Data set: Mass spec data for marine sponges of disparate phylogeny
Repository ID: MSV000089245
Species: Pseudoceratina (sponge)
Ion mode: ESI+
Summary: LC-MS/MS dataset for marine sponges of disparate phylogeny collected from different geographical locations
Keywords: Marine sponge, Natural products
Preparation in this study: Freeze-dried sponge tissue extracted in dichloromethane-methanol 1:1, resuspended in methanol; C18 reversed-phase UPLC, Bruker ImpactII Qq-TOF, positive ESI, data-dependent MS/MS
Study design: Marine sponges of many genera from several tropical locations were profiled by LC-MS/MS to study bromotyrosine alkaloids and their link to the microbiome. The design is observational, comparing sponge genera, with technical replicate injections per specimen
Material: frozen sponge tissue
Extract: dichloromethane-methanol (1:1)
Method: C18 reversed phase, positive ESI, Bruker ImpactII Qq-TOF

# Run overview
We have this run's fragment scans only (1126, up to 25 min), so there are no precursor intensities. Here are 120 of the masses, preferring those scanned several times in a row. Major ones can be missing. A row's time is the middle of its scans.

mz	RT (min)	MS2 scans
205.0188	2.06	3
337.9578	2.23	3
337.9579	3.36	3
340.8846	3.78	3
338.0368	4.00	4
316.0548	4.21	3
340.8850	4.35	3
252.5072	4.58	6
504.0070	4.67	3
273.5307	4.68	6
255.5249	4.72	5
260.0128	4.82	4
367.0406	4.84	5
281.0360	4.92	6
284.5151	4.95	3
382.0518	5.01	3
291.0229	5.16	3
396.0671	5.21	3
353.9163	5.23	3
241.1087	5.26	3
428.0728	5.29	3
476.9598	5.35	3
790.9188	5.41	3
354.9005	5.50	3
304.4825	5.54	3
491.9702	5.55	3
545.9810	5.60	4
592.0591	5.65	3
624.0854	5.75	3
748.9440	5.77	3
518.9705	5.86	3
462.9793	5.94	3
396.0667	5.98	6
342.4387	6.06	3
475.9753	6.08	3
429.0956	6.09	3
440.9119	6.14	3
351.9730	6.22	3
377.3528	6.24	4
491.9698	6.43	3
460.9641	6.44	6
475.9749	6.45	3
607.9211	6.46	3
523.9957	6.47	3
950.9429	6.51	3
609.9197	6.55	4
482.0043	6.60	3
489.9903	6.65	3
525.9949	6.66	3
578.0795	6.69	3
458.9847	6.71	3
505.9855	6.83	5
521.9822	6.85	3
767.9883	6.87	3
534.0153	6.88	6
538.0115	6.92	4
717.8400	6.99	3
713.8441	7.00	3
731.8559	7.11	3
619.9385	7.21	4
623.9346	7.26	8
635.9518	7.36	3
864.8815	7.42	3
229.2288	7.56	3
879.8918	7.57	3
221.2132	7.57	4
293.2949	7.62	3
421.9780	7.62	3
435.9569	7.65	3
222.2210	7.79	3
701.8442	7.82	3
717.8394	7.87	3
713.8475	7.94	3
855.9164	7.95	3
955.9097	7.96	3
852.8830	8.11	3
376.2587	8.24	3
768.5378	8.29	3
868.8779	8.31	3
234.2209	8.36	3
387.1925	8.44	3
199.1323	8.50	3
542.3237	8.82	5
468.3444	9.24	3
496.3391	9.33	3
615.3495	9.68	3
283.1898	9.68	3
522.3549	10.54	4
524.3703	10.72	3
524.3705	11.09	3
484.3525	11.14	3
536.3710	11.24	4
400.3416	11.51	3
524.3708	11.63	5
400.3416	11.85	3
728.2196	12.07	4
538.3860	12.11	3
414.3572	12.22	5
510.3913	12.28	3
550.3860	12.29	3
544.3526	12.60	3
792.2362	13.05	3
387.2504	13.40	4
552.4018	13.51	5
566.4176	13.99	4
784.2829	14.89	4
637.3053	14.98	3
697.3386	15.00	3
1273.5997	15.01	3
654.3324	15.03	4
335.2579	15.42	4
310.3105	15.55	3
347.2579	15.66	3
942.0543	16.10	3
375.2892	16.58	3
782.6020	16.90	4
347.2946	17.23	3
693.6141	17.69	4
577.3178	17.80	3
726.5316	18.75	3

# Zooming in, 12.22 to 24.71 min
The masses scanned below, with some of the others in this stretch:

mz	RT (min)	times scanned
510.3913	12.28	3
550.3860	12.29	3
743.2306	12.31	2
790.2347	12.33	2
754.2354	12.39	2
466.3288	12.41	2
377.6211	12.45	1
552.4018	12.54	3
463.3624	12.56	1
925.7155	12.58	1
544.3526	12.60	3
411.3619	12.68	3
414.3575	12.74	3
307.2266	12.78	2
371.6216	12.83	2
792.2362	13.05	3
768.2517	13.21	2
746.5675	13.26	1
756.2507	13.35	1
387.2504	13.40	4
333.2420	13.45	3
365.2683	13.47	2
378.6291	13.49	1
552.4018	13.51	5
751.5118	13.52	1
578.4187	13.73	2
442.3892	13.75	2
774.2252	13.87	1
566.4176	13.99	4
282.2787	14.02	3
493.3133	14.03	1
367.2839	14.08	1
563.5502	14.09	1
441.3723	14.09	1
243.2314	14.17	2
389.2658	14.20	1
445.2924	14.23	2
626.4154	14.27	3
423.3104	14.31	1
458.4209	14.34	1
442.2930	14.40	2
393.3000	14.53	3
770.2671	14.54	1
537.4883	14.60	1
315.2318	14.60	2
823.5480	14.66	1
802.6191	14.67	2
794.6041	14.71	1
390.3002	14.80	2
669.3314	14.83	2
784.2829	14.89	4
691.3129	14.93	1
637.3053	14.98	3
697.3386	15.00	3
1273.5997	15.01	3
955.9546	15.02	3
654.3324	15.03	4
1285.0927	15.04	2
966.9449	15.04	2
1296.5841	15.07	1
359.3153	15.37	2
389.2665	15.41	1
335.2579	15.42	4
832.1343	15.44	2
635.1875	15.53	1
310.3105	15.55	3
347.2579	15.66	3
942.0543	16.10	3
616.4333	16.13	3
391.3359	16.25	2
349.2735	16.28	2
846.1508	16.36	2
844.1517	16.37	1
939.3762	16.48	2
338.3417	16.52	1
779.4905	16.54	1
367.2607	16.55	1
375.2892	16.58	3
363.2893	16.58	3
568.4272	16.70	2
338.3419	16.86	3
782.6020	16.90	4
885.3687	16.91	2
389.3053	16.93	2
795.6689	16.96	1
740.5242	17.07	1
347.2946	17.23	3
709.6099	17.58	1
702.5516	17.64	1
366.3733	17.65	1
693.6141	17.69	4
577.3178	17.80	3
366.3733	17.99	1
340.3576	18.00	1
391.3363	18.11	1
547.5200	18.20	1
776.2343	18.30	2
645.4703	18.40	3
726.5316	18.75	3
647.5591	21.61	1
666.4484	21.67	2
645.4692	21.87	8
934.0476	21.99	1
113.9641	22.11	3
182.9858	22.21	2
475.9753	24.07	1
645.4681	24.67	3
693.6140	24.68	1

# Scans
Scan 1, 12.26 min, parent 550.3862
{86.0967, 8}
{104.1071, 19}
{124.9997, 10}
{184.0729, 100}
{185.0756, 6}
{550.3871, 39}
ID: LPC 20:1, C28H56NO7P, [M+H]+; lysophosphatidylcholine by its class-specific fragments.
Annotated peaks:
86.0967: C5H12N+
104.1071: C5H14NO+
124.9997: C2H6O4P+
184.0729: C5H15NO4P+
550.3871: precursor

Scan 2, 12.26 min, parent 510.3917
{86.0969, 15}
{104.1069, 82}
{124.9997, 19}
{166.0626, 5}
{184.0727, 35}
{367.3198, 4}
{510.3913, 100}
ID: LPC O-18:0, C26H56NO6P, [M+H]+ (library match). Branching and the place of the chain on the backbone are not determined. Class: ether lysophosphatidylcholine.
Annotated peaks:
86.0969: C5H12N+
104.1069: C5H14NO+
124.9997: C2H6O4P+
166.0626: C5H13NO3P+
184.0727: C5H15NO4P+
510.3913: precursor

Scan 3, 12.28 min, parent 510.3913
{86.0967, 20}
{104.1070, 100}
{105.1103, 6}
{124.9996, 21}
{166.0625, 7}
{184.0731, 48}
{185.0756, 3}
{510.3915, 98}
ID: LPC O-18:0, C26H56NO6P, [M+H]+ (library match). Compound class: ether lysophosphatidylcholine.
Annotated peaks:
86.0967: C5H12N+
104.1070: C5H14NO+
124.9996: C2H6O4P+
166.0625: C5H13NO3P+
184.0731: C5H15NO4P+
510.3915: precursor

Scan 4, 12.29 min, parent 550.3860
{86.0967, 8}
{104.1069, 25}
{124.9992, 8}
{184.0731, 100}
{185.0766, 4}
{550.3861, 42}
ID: Level 3: LPC 20:1 | C28H56NO7P | [M+H]+.
Annotated peaks:
86.0967: C5H12N+
104.1069: C5H14NO+
124.9992: C2H6O4P+
184.0731: C5H15NO4P+
550.3861: precursor

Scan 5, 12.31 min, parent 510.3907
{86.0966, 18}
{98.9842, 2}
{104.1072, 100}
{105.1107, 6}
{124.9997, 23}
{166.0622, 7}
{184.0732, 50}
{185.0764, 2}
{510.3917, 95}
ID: [M+H]+ of LPC O-18:0, C26H56NO6P; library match, given at the level the spectrum supports. The spectrum gives chain length, not branching or attachment site. Class: ether lysophosphatidylcholine.
Annotated peaks:
86.0966: C5H12N+
98.9842: H4O4P+
104.1072: C5H14NO+
124.9997: C2H6O4P+
166.0622: C5H13NO3P+
184.0732: C5H15NO4P+
510.3917: precursor

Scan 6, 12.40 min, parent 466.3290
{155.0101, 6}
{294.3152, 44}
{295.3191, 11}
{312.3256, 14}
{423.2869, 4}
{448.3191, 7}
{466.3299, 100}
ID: Likely formula C23H48NO6P ([M+H]+, ion C23H49NO6P+). Class: Glycerophospholipids.
Annotated peaks:
155.0101: C3H8O5P+
294.3152: C20H40N+
312.3256: C20H42NO+
423.2869: C21H44O6P+ (C2H5N lost)
448.3191: C23H47NO5P+ (H2O lost)
466.3299: precursor

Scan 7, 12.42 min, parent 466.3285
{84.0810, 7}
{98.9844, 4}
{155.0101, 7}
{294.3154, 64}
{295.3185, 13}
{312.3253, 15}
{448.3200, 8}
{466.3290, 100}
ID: Likely formula C23H48NO6P ([M+H]+, ion C23H49NO6P+). Class: Glycerophospholipids.
Chance of each structure for C23H48NO6P [M+H]+:
CCCCCCCCC=CCCCCCCCCNCCOP(=O)(O)OCC(O)CO (in silico) (0.09)
something else (0.91)
Annotated peaks:
84.0810: C5H10N+
98.9844: H4O4P+
155.0101: C3H8O5P+
294.3154: C20H40N+
312.3253: C20H42NO+
466.3290: precursor

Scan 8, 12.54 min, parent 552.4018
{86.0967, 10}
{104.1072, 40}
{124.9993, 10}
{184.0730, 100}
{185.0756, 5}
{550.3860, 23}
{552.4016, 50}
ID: Lipid: LPC 20:0 (C28H58NO7P, [M+H]+).
Annotated peaks:
86.0967: C5H12N+
104.1072: C5H14NO+
124.9993: C2H6O4P+
184.0730: C5H15NO4P+
552.4016: precursor

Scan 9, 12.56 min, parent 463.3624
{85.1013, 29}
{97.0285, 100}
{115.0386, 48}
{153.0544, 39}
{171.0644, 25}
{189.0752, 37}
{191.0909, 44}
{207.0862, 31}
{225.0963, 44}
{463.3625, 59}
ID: Composition C25H51O7+; not identified further.
Annotated peaks:
85.1013: C6H13+
97.0285: C5H5O2+
115.0386: C5H7O3+
153.0544: C8H9O3+
171.0644: C8H11O4+
189.0752: C8H13O5+
191.0909: C8H15O5+
207.0862: C8H15O6+
225.0963: C8H17O7+
463.3625: precursor

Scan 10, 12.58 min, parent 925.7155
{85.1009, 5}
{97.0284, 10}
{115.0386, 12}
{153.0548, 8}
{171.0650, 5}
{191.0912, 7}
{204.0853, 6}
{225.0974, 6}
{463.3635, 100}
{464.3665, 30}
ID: Composition C50H101O14+; not identified further.
Annotated peaks:
85.1009: C6H13+
97.0284: C5H5O2+
115.0386: C5H7O3+
153.0548: C8H9O3+
171.0650: C8H11O4+
191.0912: C8H15O5+
225.0974: C8H17O7+
463.3635: C25H51O7+

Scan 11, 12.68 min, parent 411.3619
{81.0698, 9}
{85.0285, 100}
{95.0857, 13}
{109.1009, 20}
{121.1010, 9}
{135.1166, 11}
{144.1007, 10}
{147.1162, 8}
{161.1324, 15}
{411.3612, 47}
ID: Tentative composition C29H47O+. This ion alone may not settle the call. Some main peaks are unassigned, so the spectrum may be mixed.

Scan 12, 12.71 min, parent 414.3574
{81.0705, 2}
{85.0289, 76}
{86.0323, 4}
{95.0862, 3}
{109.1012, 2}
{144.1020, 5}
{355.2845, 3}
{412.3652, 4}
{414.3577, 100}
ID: Fragments are those of a acylcarnitine. Mass fits CAR 17:0, C24H47NO4, as [M+H]+.
Annotated peaks:
85.0289: C4H5O2+
95.0862: C7H11+
144.1020: C7H14NO2+
414.3577: precursor

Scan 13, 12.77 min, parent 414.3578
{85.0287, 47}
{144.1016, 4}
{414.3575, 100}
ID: Composition C24H48NO4+; not identified further. Class: Fatty Acyls.
Annotated peaks:
85.0287: C4H5O2+
144.1016: C7H14NO2+
414.3575: precursor

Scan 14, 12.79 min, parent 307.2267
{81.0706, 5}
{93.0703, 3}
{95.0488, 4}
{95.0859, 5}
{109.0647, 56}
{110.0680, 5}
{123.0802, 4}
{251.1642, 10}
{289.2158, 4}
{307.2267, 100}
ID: Composition C19H31O3+; not identified further.
Annotated peaks:
81.0706: C6H9+
93.0703: C7H9+
95.0488: C6H7O+
95.0859: C7H11+
109.0647: C7H9O+
123.0802: C8H11O+
251.1642: C15H23O3+ (C4H8 lost)
289.2158: C19H29O2+ (H2O lost)
307.2267: precursor

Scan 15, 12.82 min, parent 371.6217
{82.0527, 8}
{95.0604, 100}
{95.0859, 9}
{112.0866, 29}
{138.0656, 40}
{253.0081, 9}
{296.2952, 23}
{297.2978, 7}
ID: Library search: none. No formula scored well. Fragments with one fitting formula: 138.0656 C6H8N3O+, 112.0866 C5H10N3+, 95.0859 C7H11+, 95.0604 C5H7N2+.

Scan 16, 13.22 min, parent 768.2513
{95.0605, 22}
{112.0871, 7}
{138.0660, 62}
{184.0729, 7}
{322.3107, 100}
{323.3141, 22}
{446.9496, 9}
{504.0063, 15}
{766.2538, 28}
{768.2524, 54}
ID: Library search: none. No formula scored well. Fragments with one fitting formula: 138.0660 C6H8N3O+, 112.0871 C5H10N3+, 95.0605 C5H7N2+.

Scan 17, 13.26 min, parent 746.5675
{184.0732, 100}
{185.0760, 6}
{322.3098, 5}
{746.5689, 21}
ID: Likely formula C41H80NO8P ([M+H]+, ion C41H81NO8P+). Class: Glycerophospholipids.
Annotated peaks:
184.0732: C5H15NO4P+
322.3098: C21H40NO+
746.5689: precursor

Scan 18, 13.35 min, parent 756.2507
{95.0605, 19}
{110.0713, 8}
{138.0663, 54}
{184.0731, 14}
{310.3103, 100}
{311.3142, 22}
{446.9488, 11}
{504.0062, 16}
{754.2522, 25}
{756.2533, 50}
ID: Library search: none. No formula scored well. Fragments with one fitting formula: 138.0663 C6H8N3O+, 110.0713 C5H8N3+, 95.0605 C5H7N2+.

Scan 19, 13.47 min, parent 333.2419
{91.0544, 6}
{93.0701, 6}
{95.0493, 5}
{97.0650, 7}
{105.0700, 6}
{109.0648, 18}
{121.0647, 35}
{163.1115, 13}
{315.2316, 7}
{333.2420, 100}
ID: Likely formula C21H32O3 ([M+H]+, ion C21H33O3+).
Annotated peaks:
91.0544: C7H7+
93.0701: C7H9+
95.0493: C6H7O+
97.0650: C6H9O+
105.0700: C8H9+
109.0648: C7H9O+
121.0647: C8H9O+
163.1115: C11H15O+
315.2316: C21H31O2+ (H2O lost)
333.2420: precursor

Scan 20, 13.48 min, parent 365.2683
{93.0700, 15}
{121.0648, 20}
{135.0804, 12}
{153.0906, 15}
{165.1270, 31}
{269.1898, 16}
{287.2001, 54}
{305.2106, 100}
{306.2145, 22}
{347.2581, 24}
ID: Composition C22H37O4+; not identified further.
Annotated peaks:
93.0700: C7H9+
121.0648: C8H9O+
135.0804: C9H11O+
153.0906: C9H13O2+
165.1270: C11H17O+
269.1898: C19H25O+
287.2001: C19H27O2+
305.2106: C19H29O3+ (C3H8O lost)
347.2581: C22H35O3+ (H2O lost)

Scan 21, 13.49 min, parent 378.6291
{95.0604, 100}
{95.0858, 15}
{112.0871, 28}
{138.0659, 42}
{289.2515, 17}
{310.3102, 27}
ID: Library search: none. No formula scored well. Fragments with one fitting formula: 138.0659 C6H8N3O+, 112.0871 C5H10N3+, 95.0858 C7H11+, 95.0604 C5H7N2+.

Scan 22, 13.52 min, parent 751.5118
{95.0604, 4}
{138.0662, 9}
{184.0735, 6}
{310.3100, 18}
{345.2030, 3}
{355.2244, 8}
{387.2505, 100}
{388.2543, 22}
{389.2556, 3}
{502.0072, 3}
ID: Tentative composition C44H72NaO8+.
Annotated peaks:
355.2244: C21H32NaO3+
387.2505: C22H36NaO4+

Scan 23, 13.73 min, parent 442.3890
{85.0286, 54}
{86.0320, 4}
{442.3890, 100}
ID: Composition C26H52NO4+; not identified further. Class: Fatty Acyls.
Annotated peaks:
85.0286: C4H5O2+
442.3890: precursor

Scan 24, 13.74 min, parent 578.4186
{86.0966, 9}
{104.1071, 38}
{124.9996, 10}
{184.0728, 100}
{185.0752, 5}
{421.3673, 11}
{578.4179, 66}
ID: Fragments are those of a lysophosphatidylcholine. Mass fits LPC 22:1, C30H60NO7P, as [M+H]+. The chain is known only by its carbons and double bonds.
Annotated peaks:
86.0966: C5H12N+
104.1071: C5H14NO+
124.9996: C2H6O4P+
184.0728: C5H15NO4P+
421.3673: C27H49O3+
578.4179: precursor

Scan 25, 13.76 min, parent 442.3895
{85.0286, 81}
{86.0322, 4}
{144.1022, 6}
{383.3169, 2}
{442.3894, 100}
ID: Composition C26H52NO4+; not identified further. Class: Fatty Acyls.
Annotated peaks:
85.0286: C4H5O2+
144.1022: C7H14NO2+
442.3894: precursor

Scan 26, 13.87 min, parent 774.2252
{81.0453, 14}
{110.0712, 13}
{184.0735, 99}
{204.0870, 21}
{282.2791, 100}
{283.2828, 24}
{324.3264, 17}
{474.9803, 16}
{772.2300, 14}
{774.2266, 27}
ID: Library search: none. No formula scored well. Fragments with one fitting formula: 110.0712 C5H8N3+.

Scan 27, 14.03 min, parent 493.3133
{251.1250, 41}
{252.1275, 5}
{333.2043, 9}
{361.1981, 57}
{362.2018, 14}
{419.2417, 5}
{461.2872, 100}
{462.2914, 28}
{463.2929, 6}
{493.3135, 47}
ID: Tentative composition C26H46NaO7+.
Chance of each structure for C26H46O7 [M+Na]+:
Gephyronic acid (hemiketal-beta), COC1C(C)C(CC(=O)O)OC(O)(C(C)CC(C)C(O)C2(C)OC2C(C)C=C(C)C)C1(C)C (0.06)
Gephyronic acid, COC(C(C)C(O)CC(=O)O)C(C)(C)C(=O)C(C)CC(C)C(O)C1(C)OC1C(C)C=C(C)C (0.05)
CCC(OC)C(C)C1CC1C(O)C(C)C=CC=C(C)C1OC(OC)C(OC)C(OC)C1OC (0.04)
CCC1OC(=O)C(C)C(=O)C(C)C(C(C)(C)C)C(C)(OC)CC(C)C(=O)C(C)C(O)C1(C)O (0.03)
something else (0.82)
Annotated peaks:
251.1250: C12H20NaO4+
333.2043: C18H30NaO4+
361.1981: C19H30NaO5+
461.2872: C25H42NaO6+ (CH4O lost)
493.3135: precursor

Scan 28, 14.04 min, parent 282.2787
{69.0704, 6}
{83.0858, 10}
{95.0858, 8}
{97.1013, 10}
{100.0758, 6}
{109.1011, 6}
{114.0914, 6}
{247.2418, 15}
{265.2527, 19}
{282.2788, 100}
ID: Composition C18H36NO+; not identified further. Class: Fatty Acyls.
Annotated peaks:
69.0704: C5H9+
83.0858: C6H11+
95.0858: C7H11+
97.1013: C7H13+
100.0758: C5H10NO+
109.1011: C8H13+
114.0914: C6H12NO+
247.2418: C18H31+ (H2O + NH3 lost)
265.2527: C18H33O+ (NH3 lost)
282.2788: precursor

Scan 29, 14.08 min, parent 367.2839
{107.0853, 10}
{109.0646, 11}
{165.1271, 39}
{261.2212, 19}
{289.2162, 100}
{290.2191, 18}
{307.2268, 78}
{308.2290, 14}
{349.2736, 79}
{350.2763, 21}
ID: Composition C22H39O4+; not identified further.
Annotated peaks:
107.0853: C8H11+
109.0646: C7H9O+
165.1271: C11H17O+
261.2212: C18H29O+
289.2162: C19H29O2+
307.2268: C19H31O3+ (C3H8O lost)
349.2736: C22H37O3+ (H2O lost)

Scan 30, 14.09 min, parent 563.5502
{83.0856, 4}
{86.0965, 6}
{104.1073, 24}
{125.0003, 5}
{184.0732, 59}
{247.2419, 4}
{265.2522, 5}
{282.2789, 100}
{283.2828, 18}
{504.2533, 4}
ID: Possibly a dimer of the ion at 282.2789. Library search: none. No formula scored well. Fragments with one fitting formula: 104.1073 C5H14NO+, 86.0965 C5H12N+. Often a marker: 104.1073 (choline); isomers are possible.

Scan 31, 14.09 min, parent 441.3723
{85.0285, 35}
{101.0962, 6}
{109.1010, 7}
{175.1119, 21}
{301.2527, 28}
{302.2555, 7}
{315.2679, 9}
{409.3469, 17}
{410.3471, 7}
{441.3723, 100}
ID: Composition C30H49O2+; not identified further.
Annotated peaks:
85.0285: C4H5O2+
101.0962: C6H13O+
109.1010: C8H13+
175.1119: C12H15O+
301.2527: C21H33O+
315.2679: C22H35O+
409.3469: C29H45O+ (CH4O lost)
441.3723: precursor

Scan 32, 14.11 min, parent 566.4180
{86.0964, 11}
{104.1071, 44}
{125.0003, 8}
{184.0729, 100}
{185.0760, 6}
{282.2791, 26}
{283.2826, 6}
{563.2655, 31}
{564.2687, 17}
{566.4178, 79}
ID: [M+H]+ of LPC 21:0, C29H60NO7P (rule-based lipid annotation).
Annotated peaks:
86.0964: C5H12N+
104.1071: C5H14NO+
125.0003: C2H6O4P+
184.0729: C5H15NO4P+
282.2791: C18H36NO+
566.4178: precursor

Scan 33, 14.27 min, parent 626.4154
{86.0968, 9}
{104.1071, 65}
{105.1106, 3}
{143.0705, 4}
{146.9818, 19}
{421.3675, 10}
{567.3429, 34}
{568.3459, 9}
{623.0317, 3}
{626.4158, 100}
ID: Tentatively the lipid LPC 24:2 (C32H62NO7P, [M+Na]+).
Annotated peaks:
86.0968: C5H12N+
104.1071: C5H14NO+
143.0705: C7H11O3+
146.9818: C2H5NaO4P+
421.3675: C27H49O3+
567.3429: C29H53NaO7P+ (C3H9N lost)
626.4158: precursor

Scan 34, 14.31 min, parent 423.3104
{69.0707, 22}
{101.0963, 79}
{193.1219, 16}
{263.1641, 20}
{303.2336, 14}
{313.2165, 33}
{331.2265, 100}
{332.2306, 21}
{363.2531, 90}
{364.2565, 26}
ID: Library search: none. Tentative formulas, best first: C25H43O5+, score 0.29. Fragments with one fitting formula: 101.0963 C6H13O+.

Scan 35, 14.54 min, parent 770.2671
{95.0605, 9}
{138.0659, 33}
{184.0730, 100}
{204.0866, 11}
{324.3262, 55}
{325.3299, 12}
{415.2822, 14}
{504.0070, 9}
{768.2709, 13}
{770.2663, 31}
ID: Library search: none. No formula scored well. Fragments with one fitting formula: 138.0659 C6H8N3O+, 95.0605 C5H7N2+.

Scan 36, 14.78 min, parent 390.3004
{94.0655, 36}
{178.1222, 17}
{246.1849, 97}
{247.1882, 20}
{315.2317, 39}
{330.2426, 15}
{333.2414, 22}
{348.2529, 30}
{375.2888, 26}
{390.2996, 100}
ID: Tentative composition C24H40NO3+.
Annotated peaks:
94.0655: C6H8N+
178.1222: C11H16NO+
246.1849: C16H24NO+
315.2317: C21H31O2+ (C3H9NO lost)
330.2426: C21H32NO2+ (C3H8O lost)
333.2414: C21H33O3+ (C3H7N lost)
348.2529: C21H34NO3+ (C3H6 lost)
390.2996: precursor

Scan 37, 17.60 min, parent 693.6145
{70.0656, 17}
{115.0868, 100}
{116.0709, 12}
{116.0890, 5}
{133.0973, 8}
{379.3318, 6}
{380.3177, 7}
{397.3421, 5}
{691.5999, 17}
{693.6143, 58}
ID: Likely formula C42H80N2O5 ([M+H]+, ion C42H81N2O5+). Class: Carboxylic acids and derivatives.
Chance of each structure for C42H80N2O5 [M+H]+:
CCCCCCCCCCCCCCCC(CC(=O)NC(CCCN)C(=O)O)OC(=O)CCCCCCCCCC1CC1CCCCCC (0.24)
CCCCCCCCCC=CCCCCCCCC(=O)OC(CCCCCCCCC)CCCCCCCC(=O)NC(CCCN)C(=O)O (0.03)
CCCCCCCCC=CCCCCCCCCC(=O)OC(CCCCCCCCCCCCCCC)CC(=O)NC(CCCN)C(=O)O (in silico) (0.03)
something else (0.70)
Annotated peaks:
70.0656: C4H8N+
115.0868: C5H11N2O+
116.0709: C5H10NO2+
133.0973: C5H13N2O2+
379.3318: C23H43N2O2+
397.3421: C23H45N2O3+
693.6143: precursor

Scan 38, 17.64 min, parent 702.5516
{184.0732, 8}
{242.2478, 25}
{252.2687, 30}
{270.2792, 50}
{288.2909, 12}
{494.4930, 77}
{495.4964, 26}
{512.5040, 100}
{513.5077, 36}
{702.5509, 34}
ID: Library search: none. No formula scored well.

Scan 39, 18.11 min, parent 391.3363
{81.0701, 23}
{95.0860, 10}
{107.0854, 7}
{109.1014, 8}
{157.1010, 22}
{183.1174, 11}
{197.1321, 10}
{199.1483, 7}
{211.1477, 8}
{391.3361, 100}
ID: Tentative composition C29H43+.
Annotated peaks:
81.0701: C6H9+
95.0860: C7H11+
107.0854: C8H11+
109.1014: C8H13+
157.1010: C12H13+
183.1174: C14H15+
197.1321: C15H17+
199.1483: C15H19+
211.1477: C16H19+
391.3361: precursor

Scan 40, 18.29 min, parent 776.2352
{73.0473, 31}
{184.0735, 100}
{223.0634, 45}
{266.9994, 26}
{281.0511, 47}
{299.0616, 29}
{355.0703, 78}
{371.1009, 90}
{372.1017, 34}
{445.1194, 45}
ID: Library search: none. No formula scored well.

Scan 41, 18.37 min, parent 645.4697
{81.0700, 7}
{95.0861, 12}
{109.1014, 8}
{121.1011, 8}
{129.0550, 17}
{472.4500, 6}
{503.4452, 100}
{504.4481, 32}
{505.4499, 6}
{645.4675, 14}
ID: Tentative composition C37H66NaO7+.
Annotated peaks:
81.0700: C6H9+
95.0861: C7H11+
109.1014: C8H13+
121.1011: C9H13+
129.0550: C6H9O3+
503.4452: C33H59O3+
645.4675: precursor

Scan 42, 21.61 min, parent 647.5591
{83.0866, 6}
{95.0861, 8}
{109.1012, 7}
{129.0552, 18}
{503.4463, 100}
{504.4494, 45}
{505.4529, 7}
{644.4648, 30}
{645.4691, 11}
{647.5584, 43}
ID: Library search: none. No formula scored well. Fragments with one fitting formula: 109.1012 C8H13+.

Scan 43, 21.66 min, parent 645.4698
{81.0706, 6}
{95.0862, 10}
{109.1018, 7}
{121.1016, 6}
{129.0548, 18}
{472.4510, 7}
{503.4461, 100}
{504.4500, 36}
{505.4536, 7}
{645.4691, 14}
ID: Tentative composition C37H66NaO7+.
Annotated peaks:
81.0706: C6H9+
95.0862: C7H11+
109.1018: C8H13+
121.1016: C9H13+
129.0548: C6H9O3+
503.4461: C33H59O3+
645.4691: precursor

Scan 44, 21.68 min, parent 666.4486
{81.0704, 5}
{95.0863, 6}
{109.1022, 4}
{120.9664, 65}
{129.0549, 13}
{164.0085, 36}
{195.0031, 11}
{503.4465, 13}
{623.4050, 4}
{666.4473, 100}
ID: Tentative composition C35H66NNaO7P+.
Annotated peaks:
81.0704: C6H9+
95.0863: C7H11+
129.0549: C6H9O3+
164.0085: C2H8NNaO4P+
195.0031: C3H9NaO6P+
503.4465: C33H59O3+
623.4050: C33H61NaO7P+ (C2H5N lost)
666.4473: precursor

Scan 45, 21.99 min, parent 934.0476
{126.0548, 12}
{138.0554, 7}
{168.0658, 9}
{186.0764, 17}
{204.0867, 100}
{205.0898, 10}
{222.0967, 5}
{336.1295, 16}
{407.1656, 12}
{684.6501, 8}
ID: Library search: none. No formula scored well. Fragments with one fitting formula: 168.0658 C8H10NO3+, 126.0548 C6H8NO2+.

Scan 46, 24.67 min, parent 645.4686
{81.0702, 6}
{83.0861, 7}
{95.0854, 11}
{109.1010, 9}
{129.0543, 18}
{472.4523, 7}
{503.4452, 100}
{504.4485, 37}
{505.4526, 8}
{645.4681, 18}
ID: Tentative composition C37H66NaO7+.
Annotated peaks:
81.0702: C6H9+
83.0861: C6H11+
95.0854: C7H11+
109.1010: C8H13+
129.0543: C6H9O3+
503.4452: C33H59O3+
645.4681: precursor

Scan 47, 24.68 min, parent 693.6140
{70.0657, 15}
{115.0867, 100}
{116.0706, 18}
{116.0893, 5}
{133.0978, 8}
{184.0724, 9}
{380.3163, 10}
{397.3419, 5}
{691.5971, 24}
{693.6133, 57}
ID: Likely formula C42H80N2O5 ([M+H]+, ion C42H81N2O5+). Class: Carboxylic acids and derivatives.
Chance of each structure for C42H80N2O5 [M+H]+:
CCCCCCCCCCCCCCCC(CC(=O)NC(CCCN)C(=O)O)OC(=O)CCCCCCCCCC1CC1CCCCCC (0.24)
CCCCCCCCCC=CCCCCCCCC(=O)OC(CCCCCCCCC)CCCCCCCC(=O)NC(CCCN)C(=O)O (0.03)
CCCCCCCCC=CCCCCCCCCC(=O)OC(CCCCCCCCCCCCCCC)CC(=O)NC(CCCN)C(=O)O (in silico) (0.03)
something else (0.70)
Annotated peaks:
70.0657: C4H8N+
115.0867: C5H11N2O+
116.0706: C5H10NO2+
133.0978: C5H13N2O2+
380.3163: C23H42NO3+
397.3419: C23H45N2O3+
693.6133: precursor

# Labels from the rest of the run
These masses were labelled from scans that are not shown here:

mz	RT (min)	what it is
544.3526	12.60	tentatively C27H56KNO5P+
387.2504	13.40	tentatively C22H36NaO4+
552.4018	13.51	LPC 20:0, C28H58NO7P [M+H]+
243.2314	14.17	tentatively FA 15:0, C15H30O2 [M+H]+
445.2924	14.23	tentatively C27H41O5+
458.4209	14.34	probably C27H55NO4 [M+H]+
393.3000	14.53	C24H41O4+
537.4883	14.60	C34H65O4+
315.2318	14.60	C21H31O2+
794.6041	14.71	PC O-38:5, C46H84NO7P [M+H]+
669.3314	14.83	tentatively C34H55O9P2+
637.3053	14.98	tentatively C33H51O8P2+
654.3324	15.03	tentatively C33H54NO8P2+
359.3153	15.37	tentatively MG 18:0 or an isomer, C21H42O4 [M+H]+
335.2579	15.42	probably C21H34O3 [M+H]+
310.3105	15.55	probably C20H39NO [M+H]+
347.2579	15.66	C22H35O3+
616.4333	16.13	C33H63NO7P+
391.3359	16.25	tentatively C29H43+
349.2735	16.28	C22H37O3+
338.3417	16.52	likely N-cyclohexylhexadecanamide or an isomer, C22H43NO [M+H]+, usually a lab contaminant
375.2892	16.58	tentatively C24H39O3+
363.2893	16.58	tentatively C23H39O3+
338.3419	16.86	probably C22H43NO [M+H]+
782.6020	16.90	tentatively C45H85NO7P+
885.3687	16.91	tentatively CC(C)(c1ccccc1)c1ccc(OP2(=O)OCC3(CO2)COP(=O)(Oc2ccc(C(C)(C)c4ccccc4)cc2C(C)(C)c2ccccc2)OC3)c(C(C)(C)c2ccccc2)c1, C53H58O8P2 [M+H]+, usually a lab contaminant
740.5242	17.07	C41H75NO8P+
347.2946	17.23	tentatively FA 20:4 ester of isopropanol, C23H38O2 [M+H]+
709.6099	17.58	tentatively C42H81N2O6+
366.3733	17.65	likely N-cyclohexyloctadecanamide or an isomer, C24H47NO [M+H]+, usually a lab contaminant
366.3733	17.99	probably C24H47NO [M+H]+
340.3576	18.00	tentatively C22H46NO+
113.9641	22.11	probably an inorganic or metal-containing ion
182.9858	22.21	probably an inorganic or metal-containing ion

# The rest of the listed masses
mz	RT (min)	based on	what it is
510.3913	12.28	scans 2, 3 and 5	putatively LPC O-18:0, C26H56NO6P [M+H]+
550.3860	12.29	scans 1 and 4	LPC 20:1, C28H56NO7P [M+H]+
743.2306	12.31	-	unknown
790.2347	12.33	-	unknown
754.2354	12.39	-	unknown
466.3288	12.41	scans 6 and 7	probably C23H48NO6P [M+H]+
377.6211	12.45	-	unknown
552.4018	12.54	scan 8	LPC 20:0, C28H58NO7P [M+H]+
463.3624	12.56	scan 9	C25H51O7+
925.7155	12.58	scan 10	C50H101O14+
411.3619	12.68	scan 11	tentatively C29H47O+ (the spectrum may be mixed)
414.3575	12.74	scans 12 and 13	CAR 17:0, C24H47NO4 [M+H]+
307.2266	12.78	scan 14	C19H31O3+
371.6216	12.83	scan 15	unknown
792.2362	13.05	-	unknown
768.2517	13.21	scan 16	unknown
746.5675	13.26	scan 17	probably C41H80NO8P [M+H]+
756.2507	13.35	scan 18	unknown
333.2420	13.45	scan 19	probably C21H32O3 [M+H]+
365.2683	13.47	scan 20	C22H37O4+
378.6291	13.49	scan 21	unknown
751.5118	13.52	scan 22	tentatively C44H72NaO8+
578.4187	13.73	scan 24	LPC 22:1, C30H60NO7P [M+H]+
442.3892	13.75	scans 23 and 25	C26H52NO4+
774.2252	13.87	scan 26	unknown
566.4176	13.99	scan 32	LPC 21:0, C29H60NO7P [M+H]+
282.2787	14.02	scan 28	C18H36NO+
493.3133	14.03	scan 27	tentatively C26H46NaO7+
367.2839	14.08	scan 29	C22H39O4+
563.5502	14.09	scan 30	unknown
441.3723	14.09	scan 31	C30H49O2+
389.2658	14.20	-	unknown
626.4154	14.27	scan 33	tentatively LPC 24:2, C32H62NO7P [M+Na]+
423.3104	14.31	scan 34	unknown
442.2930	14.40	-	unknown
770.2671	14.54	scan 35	unknown
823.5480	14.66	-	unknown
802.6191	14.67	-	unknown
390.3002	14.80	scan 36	tentatively C24H40NO3+
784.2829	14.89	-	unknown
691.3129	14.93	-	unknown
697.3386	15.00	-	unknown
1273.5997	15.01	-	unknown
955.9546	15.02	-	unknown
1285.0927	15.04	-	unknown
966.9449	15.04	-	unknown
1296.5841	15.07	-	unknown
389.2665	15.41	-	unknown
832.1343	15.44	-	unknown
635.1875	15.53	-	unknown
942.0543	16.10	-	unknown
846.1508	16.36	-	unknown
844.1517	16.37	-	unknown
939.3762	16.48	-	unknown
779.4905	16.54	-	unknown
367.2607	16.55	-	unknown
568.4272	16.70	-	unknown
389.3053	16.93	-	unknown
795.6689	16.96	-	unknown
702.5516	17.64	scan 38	unknown
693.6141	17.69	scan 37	probably C42H80N2O5 [M+H]+
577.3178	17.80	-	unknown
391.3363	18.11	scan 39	tentatively C29H43+
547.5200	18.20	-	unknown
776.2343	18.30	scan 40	unknown
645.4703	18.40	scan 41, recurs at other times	tentatively C37H66NaO7+ (perhaps background, or a peak's tail)
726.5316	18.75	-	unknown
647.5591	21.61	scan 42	unknown
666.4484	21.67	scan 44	tentatively C35H66NNaO7P+
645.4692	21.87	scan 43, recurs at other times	tentatively C37H66NaO7+ (perhaps background, or a peak's tail)
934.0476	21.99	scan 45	unknown
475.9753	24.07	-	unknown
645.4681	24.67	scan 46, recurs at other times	tentatively C37H66NaO7+ (perhaps background, or a peak's tail)
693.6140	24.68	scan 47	probably C42H80N2O5 [M+H]+